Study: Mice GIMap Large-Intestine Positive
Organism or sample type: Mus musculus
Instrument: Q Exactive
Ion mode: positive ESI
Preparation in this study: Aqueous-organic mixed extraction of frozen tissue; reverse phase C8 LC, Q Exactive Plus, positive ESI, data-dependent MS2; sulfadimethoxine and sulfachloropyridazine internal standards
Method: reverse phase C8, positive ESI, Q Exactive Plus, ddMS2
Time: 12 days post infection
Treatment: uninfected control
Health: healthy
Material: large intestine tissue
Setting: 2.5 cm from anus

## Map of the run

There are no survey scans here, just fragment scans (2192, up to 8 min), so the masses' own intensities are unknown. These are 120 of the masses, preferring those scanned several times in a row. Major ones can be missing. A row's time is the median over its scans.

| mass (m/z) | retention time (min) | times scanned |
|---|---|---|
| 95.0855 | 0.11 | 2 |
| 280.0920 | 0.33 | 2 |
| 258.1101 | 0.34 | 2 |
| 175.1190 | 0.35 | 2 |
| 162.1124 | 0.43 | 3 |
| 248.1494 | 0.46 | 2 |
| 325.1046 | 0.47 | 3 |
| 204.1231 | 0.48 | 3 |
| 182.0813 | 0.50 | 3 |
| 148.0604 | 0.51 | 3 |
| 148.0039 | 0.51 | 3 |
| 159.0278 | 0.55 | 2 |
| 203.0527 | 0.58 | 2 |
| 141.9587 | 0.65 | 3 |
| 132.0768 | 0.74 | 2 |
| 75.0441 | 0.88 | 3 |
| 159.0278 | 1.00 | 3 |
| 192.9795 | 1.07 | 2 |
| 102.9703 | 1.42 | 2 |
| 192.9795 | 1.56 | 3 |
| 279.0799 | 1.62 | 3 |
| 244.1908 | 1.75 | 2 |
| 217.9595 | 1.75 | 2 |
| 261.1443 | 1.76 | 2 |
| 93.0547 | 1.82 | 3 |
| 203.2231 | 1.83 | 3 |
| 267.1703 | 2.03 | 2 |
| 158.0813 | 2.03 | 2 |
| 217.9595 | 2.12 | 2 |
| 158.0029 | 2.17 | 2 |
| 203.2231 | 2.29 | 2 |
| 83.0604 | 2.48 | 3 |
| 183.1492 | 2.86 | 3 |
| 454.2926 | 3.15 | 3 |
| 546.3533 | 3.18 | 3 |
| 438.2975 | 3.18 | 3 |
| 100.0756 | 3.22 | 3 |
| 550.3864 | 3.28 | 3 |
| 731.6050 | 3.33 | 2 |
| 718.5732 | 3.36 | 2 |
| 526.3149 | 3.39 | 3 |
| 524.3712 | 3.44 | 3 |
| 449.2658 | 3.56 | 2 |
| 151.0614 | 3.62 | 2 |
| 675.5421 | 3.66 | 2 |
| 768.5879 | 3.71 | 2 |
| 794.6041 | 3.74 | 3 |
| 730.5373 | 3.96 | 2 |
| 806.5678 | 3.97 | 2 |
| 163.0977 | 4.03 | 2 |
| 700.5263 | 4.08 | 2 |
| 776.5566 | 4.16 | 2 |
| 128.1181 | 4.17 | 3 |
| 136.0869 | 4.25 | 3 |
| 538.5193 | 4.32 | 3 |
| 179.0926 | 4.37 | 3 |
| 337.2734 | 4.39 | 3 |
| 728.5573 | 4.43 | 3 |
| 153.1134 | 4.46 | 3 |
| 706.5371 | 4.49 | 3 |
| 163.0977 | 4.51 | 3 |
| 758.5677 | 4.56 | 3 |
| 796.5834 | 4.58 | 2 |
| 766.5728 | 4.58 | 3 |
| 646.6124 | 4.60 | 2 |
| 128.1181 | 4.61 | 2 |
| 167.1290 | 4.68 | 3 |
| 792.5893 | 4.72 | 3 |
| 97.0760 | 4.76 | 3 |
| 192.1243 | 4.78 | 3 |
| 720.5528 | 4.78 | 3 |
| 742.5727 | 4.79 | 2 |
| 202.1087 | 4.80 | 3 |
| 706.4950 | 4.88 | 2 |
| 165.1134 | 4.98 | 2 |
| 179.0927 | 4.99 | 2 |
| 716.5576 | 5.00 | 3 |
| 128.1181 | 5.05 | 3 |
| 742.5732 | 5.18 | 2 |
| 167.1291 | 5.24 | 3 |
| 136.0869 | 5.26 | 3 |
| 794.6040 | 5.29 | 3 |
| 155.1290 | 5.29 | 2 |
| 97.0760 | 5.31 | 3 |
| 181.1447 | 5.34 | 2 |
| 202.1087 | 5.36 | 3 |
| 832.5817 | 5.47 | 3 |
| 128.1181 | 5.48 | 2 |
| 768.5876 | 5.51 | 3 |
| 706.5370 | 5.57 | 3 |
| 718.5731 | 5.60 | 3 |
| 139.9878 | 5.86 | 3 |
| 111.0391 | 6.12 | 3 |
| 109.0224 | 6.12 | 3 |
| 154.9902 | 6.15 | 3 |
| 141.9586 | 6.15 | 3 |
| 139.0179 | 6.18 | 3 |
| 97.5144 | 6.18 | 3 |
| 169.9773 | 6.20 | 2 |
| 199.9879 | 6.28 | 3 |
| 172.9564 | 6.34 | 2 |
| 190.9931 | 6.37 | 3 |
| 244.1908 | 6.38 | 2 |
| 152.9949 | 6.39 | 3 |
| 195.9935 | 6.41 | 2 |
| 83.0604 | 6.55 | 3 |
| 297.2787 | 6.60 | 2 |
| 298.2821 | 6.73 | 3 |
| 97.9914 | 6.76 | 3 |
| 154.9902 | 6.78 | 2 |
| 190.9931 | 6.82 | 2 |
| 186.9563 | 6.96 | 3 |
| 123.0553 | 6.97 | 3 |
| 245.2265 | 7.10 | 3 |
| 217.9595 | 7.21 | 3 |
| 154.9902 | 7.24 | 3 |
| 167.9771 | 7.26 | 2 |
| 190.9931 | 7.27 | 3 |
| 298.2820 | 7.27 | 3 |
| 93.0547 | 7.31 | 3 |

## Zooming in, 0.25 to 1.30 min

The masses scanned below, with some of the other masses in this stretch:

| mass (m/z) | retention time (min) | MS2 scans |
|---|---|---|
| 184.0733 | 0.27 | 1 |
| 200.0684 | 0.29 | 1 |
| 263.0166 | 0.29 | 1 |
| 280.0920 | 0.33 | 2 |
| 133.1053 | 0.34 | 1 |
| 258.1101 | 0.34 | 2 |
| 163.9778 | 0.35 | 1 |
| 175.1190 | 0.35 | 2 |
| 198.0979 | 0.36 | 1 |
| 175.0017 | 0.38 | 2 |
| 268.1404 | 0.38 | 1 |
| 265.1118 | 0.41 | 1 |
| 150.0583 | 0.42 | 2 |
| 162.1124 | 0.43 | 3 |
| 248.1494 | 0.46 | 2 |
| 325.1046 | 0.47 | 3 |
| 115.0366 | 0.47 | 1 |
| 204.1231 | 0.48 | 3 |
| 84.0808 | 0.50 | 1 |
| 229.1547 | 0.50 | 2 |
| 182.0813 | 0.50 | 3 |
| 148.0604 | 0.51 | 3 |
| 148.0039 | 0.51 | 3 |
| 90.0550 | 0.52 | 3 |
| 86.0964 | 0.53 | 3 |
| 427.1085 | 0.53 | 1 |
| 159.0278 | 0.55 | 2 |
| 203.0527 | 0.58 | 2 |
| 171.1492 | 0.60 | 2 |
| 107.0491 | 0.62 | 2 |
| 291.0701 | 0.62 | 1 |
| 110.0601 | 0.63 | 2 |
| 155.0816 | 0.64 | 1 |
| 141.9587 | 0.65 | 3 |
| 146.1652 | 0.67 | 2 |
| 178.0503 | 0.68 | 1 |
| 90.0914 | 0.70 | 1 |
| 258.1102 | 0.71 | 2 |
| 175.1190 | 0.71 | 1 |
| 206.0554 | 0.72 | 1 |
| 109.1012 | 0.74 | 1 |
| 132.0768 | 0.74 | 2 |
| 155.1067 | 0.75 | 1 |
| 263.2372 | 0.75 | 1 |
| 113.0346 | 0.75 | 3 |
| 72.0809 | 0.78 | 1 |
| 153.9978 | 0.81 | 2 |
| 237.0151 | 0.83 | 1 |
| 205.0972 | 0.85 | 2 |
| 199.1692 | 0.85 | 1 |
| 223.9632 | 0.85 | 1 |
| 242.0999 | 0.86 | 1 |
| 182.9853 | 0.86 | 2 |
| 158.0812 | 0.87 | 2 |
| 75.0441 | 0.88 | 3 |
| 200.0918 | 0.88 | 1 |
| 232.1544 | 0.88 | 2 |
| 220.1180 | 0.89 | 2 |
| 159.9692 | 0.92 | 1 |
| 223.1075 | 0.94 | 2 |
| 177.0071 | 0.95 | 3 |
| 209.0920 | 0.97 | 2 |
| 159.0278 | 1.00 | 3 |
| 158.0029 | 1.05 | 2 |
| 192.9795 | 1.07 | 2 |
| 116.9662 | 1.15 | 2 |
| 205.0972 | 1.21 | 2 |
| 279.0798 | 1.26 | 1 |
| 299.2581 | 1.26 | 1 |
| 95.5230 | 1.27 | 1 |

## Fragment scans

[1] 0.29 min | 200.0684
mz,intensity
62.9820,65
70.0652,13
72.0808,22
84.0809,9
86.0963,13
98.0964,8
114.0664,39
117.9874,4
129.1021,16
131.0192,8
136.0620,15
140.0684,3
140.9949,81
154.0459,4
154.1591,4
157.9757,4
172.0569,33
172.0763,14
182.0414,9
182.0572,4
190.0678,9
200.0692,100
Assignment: Ion formula C7H15KNO3+; adduct and structure open. Another ion of the same compound would help confirm this.

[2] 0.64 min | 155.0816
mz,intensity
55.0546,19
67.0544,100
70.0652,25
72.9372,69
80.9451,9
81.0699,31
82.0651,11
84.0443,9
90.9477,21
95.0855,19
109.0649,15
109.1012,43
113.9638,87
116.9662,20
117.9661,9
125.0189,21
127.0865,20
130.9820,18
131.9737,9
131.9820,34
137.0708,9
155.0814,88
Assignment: Tentative composition C7H11N2O2+.

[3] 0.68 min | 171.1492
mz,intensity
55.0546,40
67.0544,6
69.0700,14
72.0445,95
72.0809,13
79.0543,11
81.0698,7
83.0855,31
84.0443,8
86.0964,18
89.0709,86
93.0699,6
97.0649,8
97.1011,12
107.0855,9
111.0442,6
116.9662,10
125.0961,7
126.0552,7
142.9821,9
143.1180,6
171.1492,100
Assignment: C9H19N2O+; most likely C9H18N2O as [M+H]+. No structure assigned.
Annotated peaks:
  55.0546: C4H7+ (C5H12N2O lost)
  67.0544: C5H7+ (C4H12N2O lost)
  69.0700: C5H9+ (C4H10N2O lost)
  72.0445: C3H6NO+ (C6H13N lost)
  72.0809: C4H10N+ (C5H9NO lost)
  79.0543: C6H7+
  81.0698: C6H9+ (C3H10N2O lost)
  83.0855: C6H11+ (C3H8N2O lost)
  84.0443: C4H6NO+ (C5H13N lost)
  86.0964: C5H12N+ (C4H7NO lost)
  89.0709: C3H9N2O+ (C6H10 lost)
  93.0699: C7H9+
  97.0649: C6H9O+ (C3H10N2 lost)
  97.1011: C7H13+ (C2H6N2O lost)
  107.0855: C8H11+
  125.0961: C8H13O+ (CH6N2 lost)
  143.1180: C7H15N2O+ (C2H4 lost)
  171.1492: C9H19N2O+ (precursor)
Candidates for C9H18N2O [M+H]+, with the chance of each:
  3-Cyclohexyl-1,1-dimethylurea, CN(C)C(=O)NC1CCCCC1 (0.22)
  other (0.78)

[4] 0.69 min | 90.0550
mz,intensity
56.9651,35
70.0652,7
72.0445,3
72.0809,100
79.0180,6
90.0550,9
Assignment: Ion formula C3H8NO2+; adduct and structure open. Possibly formed in the source. Much of the strong signal is not assigned to this ion.

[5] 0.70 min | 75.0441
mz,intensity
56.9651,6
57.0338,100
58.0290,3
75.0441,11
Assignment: C3H7O2+; most likely C3H6O2 as [M+H]+. No structure assigned.
Annotated peaks:
  57.0338: C3H5O+ (H2O lost)
  75.0441: C3H7O2+ (precursor)
Candidates, with the chance of each:
  propionate, CCC(=O)O as [M+H]+ (0.21)
  Reuterin, O=CCCO as [M+H]+ (0.13)
  Hydroxyacetone, CC(=O)CO as [M+H]+ (0.11)
  Glycerol, OCC(O)CO as [M+H-H2O]+ (0.05)
  other (0.50)

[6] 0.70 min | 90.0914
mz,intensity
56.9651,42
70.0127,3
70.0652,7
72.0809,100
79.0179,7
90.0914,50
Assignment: [M+H]+ of C4H11NO; a weak lead is Dimethylethanolamine, CN(C)CCO or something close to it. Likely class: Organonitrogen compounds.
Annotated peaks:
  72.0809: C4H10N+ (H2O lost)
  90.0914: C4H12NO+ (precursor)
Candidates for C4H11NO [M+H]+, with the chance of each:
  Dimethylethanolamine, CN(C)CCO (0.49)
  other (0.51)

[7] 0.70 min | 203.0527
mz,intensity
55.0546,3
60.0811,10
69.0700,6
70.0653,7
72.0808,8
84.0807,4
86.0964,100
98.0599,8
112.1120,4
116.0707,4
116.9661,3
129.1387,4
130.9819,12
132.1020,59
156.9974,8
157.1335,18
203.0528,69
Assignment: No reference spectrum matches. No confident formula. Small ions: 98.0599 C5H8NO+.

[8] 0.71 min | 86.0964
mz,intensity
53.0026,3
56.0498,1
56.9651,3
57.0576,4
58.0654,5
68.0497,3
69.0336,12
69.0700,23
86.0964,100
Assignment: C5H12N+; most likely C5H11N as [M+H]+. No structure assigned.
Annotated peaks:
  58.0654: C3H8N+ (C2H4 lost)
  69.0700: C5H9+ (NH3 lost)
  86.0964: C5H12N+ (precursor)
Candidates for C5H11N [M+H]+, with the chance of each:
  pentan-2-imine, CCCC(C)=N (0.11)
  Piperidine, C1CCNCC1 (0.10)
  other (0.79)

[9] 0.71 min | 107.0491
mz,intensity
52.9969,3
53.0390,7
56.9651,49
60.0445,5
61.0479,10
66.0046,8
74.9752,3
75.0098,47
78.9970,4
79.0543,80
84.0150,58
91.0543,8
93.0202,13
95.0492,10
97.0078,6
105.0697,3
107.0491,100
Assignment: Ion formula C7H7O+; adduct and structure open.

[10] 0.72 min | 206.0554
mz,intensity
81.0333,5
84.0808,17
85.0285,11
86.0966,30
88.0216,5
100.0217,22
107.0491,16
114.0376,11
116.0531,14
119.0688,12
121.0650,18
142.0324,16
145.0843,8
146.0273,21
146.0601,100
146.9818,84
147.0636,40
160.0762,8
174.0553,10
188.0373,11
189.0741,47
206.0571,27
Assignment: Ion formula C5H14NNaO4P+; adduct and structure open. Another ion of the same compound would help confirm this.

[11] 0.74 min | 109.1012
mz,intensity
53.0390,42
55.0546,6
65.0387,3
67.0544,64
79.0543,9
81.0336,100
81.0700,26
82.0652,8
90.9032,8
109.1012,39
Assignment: Ion formula C8H13+; adduct and structure open.
Annotated peaks:
  53.0390: C4H5+ (C4H8 lost)
  55.0546: C4H7+ (C4H6 lost)
  67.0544: C5H7+ (C3H6 lost)
  79.0543: C6H7+ (C2H6 lost)
  81.0700: C6H9+ (C2H4 lost)
  109.1012: C8H13+ (precursor)

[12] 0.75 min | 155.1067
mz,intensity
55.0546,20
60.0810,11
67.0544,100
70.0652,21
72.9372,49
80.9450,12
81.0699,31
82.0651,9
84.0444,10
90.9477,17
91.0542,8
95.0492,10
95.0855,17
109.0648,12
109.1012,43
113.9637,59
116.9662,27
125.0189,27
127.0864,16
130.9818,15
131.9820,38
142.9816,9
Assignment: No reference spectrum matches. No confident formula. Precursor loses CH2O2 to 109.1012, C2H6O to 109.0648, C2H4O2 to 95.0855. Small ions: 127.0864 C6H11N2O+, 109.1012 C8H13+, 109.0648 C7H9O+, 95.0855 C7H11+, 95.0492 C6H7O+, 84.0444 C4H6NO+, 82.0651 C5H8N+, 81.0699 C6H9+, 67.0544 C5H7+, 60.0810 C3H10N+, 55.0546 C4H7+.

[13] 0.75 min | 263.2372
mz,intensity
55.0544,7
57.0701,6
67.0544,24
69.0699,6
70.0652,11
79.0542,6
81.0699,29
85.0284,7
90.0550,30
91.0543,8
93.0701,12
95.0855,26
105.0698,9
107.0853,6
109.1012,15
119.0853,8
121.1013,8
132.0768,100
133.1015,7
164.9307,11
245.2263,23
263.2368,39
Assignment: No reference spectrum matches. No confident formula. Precursor loses H2O to 245.2263. Small ions: 133.1015 C10H13+, 121.1013 C9H13+, 119.0853 C9H11+, 109.1012 C8H13+, 107.0853 C8H11+, 105.0698 C8H9+, 95.0855 C7H11+, 93.0701 C7H9+, 91.0543 C7H7+, 81.0699 C6H9+, 79.0542 C6H7+, 69.0699 C5H9+, 67.0544 C5H7+, 57.0701 C4H9+, 55.0544 C4H7+.

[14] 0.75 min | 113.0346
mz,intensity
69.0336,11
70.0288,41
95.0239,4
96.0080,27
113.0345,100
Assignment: [M+H]+ of C4H4N2O2; a weak lead is Uracil, O=c1cc[nH]c(=O)[nH]1 or something close to it. Likely class: Diazines.
Annotated peaks:
  70.0288: C3H4NO+ (HNCO lost)
  95.0239: C4H3N2O+ (H2O lost)
  96.0080: C4H2NO2+ (NH3 lost)
  113.0345: C4H5N2O2+ (precursor)
Candidates for C4H4N2O2 [M+H]+, with the chance of each:
  Uracil, O=c1cc[nH]c(=O)[nH]1 (0.44)
  other (0.56)

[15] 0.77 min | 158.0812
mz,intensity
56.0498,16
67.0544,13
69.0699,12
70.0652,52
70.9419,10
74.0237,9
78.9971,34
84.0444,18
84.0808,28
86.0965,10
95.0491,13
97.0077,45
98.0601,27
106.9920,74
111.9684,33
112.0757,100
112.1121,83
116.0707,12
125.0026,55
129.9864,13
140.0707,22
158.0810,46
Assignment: Ion formula C7H12NO3+; adduct and structure open.

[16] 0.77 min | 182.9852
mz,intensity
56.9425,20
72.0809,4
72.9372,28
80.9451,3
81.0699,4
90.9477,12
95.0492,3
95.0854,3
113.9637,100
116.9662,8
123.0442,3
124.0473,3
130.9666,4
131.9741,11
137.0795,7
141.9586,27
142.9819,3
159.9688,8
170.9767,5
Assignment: Likely inorganic or metal-containing ion.

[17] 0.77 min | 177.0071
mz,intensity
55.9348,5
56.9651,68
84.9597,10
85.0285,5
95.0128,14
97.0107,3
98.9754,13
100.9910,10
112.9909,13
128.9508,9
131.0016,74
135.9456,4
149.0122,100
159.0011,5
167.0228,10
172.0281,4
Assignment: Likely calcium adduct ion: CaC4H9O5+.

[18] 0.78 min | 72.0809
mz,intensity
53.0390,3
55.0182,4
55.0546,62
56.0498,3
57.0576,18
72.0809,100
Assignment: Ion formula C4H10N+; adduct and structure open.
Annotated peaks:
  55.0546: C4H7+ (NH3 lost)
  56.0498: C3H6N+ (CH4 lost)
  72.0809: C4H10N+ (precursor)

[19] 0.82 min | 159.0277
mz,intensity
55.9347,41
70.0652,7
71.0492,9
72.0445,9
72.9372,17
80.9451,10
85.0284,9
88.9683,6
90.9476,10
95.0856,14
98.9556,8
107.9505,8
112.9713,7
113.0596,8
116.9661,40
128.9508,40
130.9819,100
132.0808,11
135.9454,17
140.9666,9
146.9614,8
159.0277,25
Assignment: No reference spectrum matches. No confident formula. Small ions: 85.0284 C4H5O2+, 71.0492 C4H7O+.

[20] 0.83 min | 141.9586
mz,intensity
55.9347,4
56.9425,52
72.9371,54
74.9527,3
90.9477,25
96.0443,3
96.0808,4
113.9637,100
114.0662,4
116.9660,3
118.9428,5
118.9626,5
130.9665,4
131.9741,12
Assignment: Likely inorganic or metal-containing ion.

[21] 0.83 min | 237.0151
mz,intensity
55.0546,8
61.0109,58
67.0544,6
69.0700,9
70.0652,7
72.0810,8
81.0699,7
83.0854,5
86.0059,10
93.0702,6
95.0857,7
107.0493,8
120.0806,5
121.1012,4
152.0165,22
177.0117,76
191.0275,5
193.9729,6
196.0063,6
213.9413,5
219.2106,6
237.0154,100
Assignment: Tentatively 2-(4,5-dihydro-1,3-thiazol-2-yl)-1,3-benzothiazol-6-ol, Oc1ccc2nc(C3=NCCS3)sc2c1 (C10H8N2OS2, [M+H]+). Likely class: Benzothiazoles.
Annotated peaks:
  61.0109: C2H5S+ (C8H4N2OS lost)
  86.0059: C3H4NS+ (C7H5NOS lost)
  107.0493: C7H7O+ (C3H2N2S2 lost)
  152.0165: C7H6NOS+ (C3H3NS lost)
  177.0117: C8H5N2OS+ (C2H4S lost)
  191.0275: C9H7N2OS+ (CH2S lost)
  237.0154: C10H9N2OS2+ (precursor)
Candidates for C10H8N2OS2 [M+H]+, with the chance of each:
  2-(4,5-dihydro-1,3-thiazol-2-yl)-1,3-benzothiazol-6-ol, Oc1ccc2nc(C3=NCCS3)sc2c1 (0.50)
  2-(4,5-dihydro-1,3-thiazol-2-yl)-1,2-benzothiazol-3-one, O=c1c2ccccc2sn1C1=NCCS1 (0.04)
  2-(4,5-dihydro-1,3-thiazol-2-yl)-1,3-benzothiazol-4-ol, Oc1cccc2sc(C3=NCCS3)nc12 (0.04)
  other (0.42)

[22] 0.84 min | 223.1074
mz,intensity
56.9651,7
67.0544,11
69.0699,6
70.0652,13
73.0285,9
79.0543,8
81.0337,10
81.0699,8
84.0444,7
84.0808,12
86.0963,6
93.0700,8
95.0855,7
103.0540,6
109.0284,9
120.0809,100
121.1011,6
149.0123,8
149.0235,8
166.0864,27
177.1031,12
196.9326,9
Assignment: [M+H]+ of C11H14N2O3; probably Glycyl-phenylalanine, NCC(=O)NC(Cc1ccccc1)C(=O)O or a near isomer. Likely class: Carboxylic acids and derivatives.
Annotated peaks:
  67.0544: C5H7+ (C6H8N2O3 lost)
  69.0699: C5H9+ (C6H6N2O3 lost)
  70.0652: C4H8N+ (C7H7NO3 lost)
  73.0285: C3H5O2+ (C8H10N2O lost)
  79.0543: C6H7+ (C5H8N2O3 lost)
  81.0337: C5H5O+ (C6H10N2O2 lost)
  81.0699: C6H9+ (C5H6N2O3 lost)
  84.0444: C4H6NO+ (C7H9NO2 lost)
  84.0808: C5H10N+ (C6H5NO3 lost)
  86.0963: C5H12N+ (C6H3NO3 lost)
  93.0700: C7H9+ (C4H6N2O3 lost)
  95.0855: C7H11+ (C4H4N2O3 lost)
  103.0540: C8H7+ (C3H8N2O3 lost)
  109.0284: C6H5O2+ (C5H10N2O lost)
  120.0809: C8H10N+ (C3H5NO3 lost)
  121.1011: C9H13+ (C2H2N2O3 lost)
  149.0235: C8H5O3+ (C3H10N2 lost)
  166.0864: C9H12NO2+ (C2H3NO lost)
  177.1031: C10H13N2O+ (CH2O2 lost)

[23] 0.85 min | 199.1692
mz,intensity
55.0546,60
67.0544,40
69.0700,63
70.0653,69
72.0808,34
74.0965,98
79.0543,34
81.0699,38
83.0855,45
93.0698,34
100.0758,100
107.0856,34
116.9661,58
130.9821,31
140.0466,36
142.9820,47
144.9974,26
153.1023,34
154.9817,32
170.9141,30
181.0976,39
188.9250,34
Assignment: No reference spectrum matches. No confident formula. Small ions: 83.0855 C6H11+, 81.0699 C6H9+, 69.0700 C5H9+, 67.0544 C5H7+, 55.0546 C4H7+.

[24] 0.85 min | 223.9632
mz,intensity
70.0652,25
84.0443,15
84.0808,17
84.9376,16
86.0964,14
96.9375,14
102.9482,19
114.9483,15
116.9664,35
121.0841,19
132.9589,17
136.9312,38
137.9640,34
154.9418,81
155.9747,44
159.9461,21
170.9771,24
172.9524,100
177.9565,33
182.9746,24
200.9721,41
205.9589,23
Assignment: Likely inorganic or metal-containing ion.

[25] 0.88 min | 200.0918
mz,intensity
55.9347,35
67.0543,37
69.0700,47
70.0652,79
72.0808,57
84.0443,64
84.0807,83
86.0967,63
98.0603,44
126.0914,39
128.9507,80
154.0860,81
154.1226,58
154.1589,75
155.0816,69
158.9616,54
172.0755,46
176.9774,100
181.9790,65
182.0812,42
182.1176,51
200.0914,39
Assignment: Ion formula C9H14NO4+; adduct and structure open.
Annotated peaks:
  67.0543: C5H7+ (C4H7NO4 lost)
  69.0700: C5H9+ (C4H5NO4 lost)
  70.0652: C4H8N+ (C5H6O4 lost)
  72.0808: C4H10N+ (C5H4O4 lost)
  84.0443: C4H6NO+ (C5H8O3 lost)
  84.0807: C5H10N+ (C4H4O4 lost)
  86.0967: C5H12N+ (C4H2O4 lost)
  98.0603: C5H8NO+ (C4H6O3 lost)
  126.0914: C7H12NO+ (C2H2O3 lost)
  154.0860: C8H12NO2+ (CH2O2 lost)
  182.0812: C9H12NO3+ (H2O lost)
  200.0914: C9H14NO4+ (precursor)

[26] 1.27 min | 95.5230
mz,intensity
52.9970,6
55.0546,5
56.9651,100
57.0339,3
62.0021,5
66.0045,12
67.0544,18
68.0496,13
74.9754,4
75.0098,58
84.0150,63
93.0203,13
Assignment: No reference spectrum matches. No confident formula.

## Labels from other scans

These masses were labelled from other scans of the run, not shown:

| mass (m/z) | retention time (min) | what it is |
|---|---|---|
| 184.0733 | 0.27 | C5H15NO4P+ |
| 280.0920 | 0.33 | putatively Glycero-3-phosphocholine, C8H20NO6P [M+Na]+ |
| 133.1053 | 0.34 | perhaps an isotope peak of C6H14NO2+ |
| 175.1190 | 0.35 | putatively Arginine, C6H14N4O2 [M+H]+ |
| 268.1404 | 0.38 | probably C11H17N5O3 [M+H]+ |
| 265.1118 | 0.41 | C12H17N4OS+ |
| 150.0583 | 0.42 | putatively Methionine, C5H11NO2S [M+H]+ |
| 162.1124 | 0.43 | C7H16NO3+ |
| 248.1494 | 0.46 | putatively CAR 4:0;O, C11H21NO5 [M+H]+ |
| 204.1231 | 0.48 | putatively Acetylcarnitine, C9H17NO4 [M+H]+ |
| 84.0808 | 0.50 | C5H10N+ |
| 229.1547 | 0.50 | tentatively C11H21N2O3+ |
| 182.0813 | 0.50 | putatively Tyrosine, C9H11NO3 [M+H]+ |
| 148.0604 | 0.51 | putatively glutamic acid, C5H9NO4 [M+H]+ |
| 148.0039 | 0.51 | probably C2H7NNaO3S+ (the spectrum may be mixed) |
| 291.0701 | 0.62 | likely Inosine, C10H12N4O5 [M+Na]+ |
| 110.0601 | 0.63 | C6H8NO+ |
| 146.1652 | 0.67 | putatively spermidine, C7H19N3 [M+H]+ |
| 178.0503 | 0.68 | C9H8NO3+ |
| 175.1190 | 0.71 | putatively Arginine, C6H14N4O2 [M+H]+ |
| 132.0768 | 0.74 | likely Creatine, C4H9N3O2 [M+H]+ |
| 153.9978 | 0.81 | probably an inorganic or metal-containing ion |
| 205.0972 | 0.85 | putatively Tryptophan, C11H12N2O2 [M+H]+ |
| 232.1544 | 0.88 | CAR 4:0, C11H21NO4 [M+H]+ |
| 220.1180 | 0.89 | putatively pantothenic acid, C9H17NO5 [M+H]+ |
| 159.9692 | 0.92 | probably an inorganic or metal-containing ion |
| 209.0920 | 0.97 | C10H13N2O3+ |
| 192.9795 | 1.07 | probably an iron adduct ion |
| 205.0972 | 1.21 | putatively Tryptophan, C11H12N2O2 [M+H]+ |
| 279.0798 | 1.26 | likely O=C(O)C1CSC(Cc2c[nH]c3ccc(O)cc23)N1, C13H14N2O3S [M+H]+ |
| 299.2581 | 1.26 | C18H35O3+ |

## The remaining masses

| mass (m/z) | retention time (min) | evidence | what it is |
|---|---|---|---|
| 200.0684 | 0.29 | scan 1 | probably C7H15KNO3+ |
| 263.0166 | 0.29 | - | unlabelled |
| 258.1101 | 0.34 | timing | probably [M+H]+ of the molecule that gives 280.0920 (putatively Glycero-3-phosphocholine) |
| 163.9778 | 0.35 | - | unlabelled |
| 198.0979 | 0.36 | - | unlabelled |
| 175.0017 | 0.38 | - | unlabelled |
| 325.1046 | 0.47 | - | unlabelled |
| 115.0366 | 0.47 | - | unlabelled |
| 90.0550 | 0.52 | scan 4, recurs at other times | probably C3H8NO2+ (the spectrum may be mixed) (perhaps background, or a peak's tail) |
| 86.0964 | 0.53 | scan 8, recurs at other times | probably C5H11N [M+H]+ (perhaps background, or a peak's tail) |
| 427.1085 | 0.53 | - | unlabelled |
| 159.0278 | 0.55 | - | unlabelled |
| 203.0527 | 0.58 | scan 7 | unlabelled |
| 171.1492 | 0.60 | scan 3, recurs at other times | probably C9H18N2O [M+H]+ (perhaps background, or a peak's tail) |
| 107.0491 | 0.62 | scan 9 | probably C7H7O+ |
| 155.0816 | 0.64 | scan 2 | tentatively C7H11N2O2+ |
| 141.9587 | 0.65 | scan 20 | probably an inorganic or metal-containing ion |
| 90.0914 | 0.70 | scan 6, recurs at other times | tentatively Dimethylethanolamine or an isomer, C4H11NO [M+H]+ (perhaps background, or a peak's tail) |
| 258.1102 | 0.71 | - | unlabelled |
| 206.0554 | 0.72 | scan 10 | probably C5H14NNaO4P+ |
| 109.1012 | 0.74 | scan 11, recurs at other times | C8H13+ (perhaps background, or a peak's tail) |
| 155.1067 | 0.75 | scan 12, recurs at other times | unlabelled (perhaps background, or a peak's tail) |
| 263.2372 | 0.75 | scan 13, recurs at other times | unlabelled (perhaps background, or a peak's tail) |
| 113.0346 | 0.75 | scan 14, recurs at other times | tentatively Uracil or an isomer, C4H4N2O2 [M+H]+ (perhaps background, or a peak's tail) |
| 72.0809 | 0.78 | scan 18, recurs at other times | C4H10N+ (perhaps background, or a peak's tail) |
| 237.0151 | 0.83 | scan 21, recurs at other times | tentatively 2-(4,5-dihydro-1,3-thiazol-2-yl)-1,3-benzothiazol-6-ol, C10H8N2OS2 [M+H]+ (perhaps background, or a peak's tail) |
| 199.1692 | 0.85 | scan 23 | unlabelled |
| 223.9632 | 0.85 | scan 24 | probably an inorganic or metal-containing ion |
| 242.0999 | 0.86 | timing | probably [M+Na]+ of the molecule that gives 220.1180 (putatively pantothenic acid) |
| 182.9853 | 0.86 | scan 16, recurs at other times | probably an inorganic or metal-containing ion (perhaps background, or a peak's tail) |
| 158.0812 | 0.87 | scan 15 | probably C7H12NO3+ |
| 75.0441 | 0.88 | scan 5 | probably C3H6O2 [M+H]+ |
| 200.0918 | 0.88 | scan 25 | C9H14NO4+ |
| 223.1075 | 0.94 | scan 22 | likely Glycyl-phenylalanine or an isomer, C11H14N2O3 [M+H]+ |
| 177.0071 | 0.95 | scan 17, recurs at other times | probably a calcium adduct ion (perhaps background, or a peak's tail) |
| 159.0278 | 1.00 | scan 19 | unlabelled |
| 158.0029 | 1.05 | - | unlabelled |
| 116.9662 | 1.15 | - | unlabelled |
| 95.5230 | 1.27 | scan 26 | unlabelled |

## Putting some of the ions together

- At 0.33 min, 2 masses probably come from one molecule, putatively Glycero-3-phosphocholine (C8H20NO6P): 280.0920 [M+Na]+ and 258.1101 [M+H]+.
- At 0.89 min, 2 masses probably come from one molecule, putatively pantothenic acid (C9H17NO5): 220.1180 [M+H]+ and 242.0999 [M+Na]+.